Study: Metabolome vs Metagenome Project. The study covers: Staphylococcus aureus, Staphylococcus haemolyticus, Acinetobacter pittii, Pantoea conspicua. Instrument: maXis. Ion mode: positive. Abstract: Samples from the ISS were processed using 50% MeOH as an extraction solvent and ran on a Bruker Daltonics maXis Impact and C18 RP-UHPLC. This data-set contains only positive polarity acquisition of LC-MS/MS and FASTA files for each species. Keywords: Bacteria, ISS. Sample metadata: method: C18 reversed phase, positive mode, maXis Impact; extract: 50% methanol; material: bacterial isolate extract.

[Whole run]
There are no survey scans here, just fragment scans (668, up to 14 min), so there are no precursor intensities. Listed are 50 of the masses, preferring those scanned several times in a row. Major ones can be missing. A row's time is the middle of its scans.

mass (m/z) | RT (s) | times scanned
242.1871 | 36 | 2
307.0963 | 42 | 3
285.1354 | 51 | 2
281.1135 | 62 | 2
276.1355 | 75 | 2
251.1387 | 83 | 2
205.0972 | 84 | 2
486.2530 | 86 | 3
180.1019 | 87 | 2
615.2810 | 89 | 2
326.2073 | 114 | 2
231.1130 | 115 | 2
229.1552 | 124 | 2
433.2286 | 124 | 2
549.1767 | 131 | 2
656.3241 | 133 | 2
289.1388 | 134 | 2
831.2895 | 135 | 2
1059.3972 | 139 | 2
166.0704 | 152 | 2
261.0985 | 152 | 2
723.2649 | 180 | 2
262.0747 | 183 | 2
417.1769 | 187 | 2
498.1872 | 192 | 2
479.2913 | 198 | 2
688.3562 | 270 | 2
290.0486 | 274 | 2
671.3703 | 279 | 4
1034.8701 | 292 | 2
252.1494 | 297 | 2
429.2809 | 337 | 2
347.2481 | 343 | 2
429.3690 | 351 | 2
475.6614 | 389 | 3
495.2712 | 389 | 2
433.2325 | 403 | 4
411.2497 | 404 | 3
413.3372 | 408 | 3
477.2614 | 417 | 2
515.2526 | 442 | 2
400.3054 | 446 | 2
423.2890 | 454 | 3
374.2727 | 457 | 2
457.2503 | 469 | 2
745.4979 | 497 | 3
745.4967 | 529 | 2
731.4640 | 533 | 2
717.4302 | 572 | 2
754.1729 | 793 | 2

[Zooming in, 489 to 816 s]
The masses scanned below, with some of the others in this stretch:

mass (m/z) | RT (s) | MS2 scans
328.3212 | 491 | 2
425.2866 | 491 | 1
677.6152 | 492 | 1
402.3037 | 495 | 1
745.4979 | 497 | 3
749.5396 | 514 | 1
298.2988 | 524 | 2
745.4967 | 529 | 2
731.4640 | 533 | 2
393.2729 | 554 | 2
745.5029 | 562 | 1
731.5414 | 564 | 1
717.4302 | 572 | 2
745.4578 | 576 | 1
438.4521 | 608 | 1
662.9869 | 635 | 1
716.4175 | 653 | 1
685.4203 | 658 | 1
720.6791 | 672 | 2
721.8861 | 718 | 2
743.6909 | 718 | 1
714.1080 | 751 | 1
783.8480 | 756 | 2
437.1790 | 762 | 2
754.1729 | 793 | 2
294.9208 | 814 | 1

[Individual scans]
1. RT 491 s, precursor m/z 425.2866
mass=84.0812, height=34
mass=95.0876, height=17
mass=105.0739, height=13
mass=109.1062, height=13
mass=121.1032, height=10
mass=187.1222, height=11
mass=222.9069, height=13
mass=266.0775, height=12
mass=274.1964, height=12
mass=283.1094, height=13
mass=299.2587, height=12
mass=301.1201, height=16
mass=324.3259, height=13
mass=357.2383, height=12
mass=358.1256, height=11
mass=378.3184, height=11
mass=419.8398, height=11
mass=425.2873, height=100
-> Low-mass fragments fit 84.0812 C5H10N+.

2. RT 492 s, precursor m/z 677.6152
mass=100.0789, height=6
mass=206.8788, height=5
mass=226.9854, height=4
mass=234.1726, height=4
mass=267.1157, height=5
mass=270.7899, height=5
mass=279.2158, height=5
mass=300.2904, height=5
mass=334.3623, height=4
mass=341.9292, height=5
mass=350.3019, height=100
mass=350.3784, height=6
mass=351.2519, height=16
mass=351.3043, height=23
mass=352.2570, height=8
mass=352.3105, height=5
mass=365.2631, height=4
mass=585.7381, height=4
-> Composition C40H82N2NaO4+; not identified further. This ion alone may not settle the call. Estimated probability 0.97.
Peak formulas, by exact mass:
m/z 350.3784 C24H48N+
m/z 350.3019 C20H41NNaO2+
m/z 300.2904 C18H38NO2+

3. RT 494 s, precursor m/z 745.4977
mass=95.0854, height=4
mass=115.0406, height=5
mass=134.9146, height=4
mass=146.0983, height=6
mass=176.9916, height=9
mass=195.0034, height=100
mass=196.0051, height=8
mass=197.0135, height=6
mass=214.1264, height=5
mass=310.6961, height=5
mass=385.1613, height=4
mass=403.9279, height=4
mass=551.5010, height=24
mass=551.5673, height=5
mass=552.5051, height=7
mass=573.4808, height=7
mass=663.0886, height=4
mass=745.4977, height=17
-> Ion C38H75NaO10P+, likely [M+Na]+ of C38H75O10P; structure open. Estimated probability 0.82. Class: Glycerophospholipids.
Peak formulas, by exact mass:
m/z 745.4977 precursor
m/z 195.0034 C3H9NaO6P+
m/z 176.9916 C3H7NaO5P+

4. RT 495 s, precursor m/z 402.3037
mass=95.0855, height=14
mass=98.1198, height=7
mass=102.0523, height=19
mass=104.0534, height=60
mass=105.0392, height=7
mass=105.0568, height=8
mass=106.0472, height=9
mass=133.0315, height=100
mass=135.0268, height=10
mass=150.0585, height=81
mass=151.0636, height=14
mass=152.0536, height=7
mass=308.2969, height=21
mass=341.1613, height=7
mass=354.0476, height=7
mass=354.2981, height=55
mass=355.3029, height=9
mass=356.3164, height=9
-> Ion C22H44NO3S+, likely [M+H]+ of C22H43NO3S; structure open. Estimated probability 0.97. Class: Carboxylic acids and derivatives.
Peak formulas, by exact mass:
m/z 356.3164 C21H42NO3+ loss of CH2S
m/z 354.2981 C21H40NO3+ loss of CH4S
m/z 152.0536 C8H10NS+
m/z 150.0585 C5H12NO2S+
m/z 135.0268 C8H7S+
m/z 133.0315 C5H9O2S+
m/z 104.0534 C4H10NS+
m/z 95.0855 C7H11+

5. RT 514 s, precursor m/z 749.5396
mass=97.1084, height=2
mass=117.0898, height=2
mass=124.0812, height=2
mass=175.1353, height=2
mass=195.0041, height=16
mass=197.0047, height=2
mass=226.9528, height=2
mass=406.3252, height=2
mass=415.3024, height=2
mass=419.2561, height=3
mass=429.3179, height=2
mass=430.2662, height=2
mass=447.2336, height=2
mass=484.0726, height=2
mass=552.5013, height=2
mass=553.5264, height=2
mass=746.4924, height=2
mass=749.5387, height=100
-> No confident match or formula.

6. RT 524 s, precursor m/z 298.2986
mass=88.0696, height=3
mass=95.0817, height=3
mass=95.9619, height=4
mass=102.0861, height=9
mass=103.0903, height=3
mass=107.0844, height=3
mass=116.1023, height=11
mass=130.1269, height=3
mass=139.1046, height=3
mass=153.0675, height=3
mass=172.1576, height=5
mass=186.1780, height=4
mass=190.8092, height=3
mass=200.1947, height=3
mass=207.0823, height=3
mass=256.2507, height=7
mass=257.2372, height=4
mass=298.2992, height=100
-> Neutral losses: C3H6 to 256.2507.

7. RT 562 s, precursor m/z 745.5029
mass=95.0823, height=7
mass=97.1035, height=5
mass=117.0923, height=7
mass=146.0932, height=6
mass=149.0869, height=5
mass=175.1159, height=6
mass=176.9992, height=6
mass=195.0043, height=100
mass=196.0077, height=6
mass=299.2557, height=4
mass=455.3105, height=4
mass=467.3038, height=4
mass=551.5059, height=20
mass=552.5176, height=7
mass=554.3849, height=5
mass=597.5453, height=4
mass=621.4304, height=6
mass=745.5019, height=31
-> Best ion formula, uncertain: C38H75NaO10P+. Estimated probability 0.51. Class: Glycerophospholipids.
Peak formulas, by exact mass:
m/z 745.5019 precursor
m/z 597.5453 C37H73O5+ loss of CH2NaO5P
m/z 551.5059 C35H67O4+ loss of C3H8NaO6P
m/z 455.3105 C22H48O7P+

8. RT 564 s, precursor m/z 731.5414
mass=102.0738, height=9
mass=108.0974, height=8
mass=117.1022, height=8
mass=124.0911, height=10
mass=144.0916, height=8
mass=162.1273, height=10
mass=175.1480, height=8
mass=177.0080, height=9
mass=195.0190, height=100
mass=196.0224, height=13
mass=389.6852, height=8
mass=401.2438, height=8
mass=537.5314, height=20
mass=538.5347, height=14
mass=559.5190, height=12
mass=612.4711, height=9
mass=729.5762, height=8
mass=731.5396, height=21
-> Low-mass fragments fit 162.1273 C11H16N+, 117.1022 C5H13N2O+.

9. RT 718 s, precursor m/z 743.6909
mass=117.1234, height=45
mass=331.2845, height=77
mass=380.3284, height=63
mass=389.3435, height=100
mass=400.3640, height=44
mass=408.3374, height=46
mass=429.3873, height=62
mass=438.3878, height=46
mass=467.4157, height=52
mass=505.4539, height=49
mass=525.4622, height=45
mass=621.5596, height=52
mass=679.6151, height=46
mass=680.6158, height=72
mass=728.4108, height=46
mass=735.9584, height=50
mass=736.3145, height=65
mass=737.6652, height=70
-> Best ion formula, uncertain: C49H91O4+. Some main peaks are unassigned, so the spectrum may be mixed.

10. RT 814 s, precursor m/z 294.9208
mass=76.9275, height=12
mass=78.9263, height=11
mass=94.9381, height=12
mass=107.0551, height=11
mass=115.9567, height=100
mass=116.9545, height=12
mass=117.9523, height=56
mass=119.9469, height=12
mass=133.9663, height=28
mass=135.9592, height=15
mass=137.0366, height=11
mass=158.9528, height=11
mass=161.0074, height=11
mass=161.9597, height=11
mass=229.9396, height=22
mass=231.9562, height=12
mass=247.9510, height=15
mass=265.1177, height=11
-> Reads as inorganic or metal-containing ion. Estimated probability 0.65.

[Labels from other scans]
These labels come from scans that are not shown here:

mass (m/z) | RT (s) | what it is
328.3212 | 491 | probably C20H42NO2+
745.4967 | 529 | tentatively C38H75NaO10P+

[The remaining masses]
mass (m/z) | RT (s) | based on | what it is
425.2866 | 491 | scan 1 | not assigned
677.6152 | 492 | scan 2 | probably C40H82N2NaO4+
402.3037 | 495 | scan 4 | probably C22H43NO3S [M+H]+
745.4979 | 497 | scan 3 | probably C38H75O10P [M+Na]+
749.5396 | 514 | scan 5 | not assigned
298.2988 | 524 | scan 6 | not assigned
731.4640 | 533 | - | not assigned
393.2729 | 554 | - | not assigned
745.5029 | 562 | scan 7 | tentatively C38H75NaO10P+
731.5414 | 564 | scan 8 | not assigned
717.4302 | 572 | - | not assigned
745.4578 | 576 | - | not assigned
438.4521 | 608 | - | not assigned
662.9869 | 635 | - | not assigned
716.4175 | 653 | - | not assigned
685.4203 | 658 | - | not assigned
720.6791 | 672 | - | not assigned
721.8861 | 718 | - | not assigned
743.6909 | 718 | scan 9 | tentatively C49H91O4+ (the spectrum may be mixed)
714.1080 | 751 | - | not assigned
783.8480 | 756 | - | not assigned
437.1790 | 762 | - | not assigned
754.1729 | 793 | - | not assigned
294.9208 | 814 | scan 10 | probably an inorganic or metal-containing ion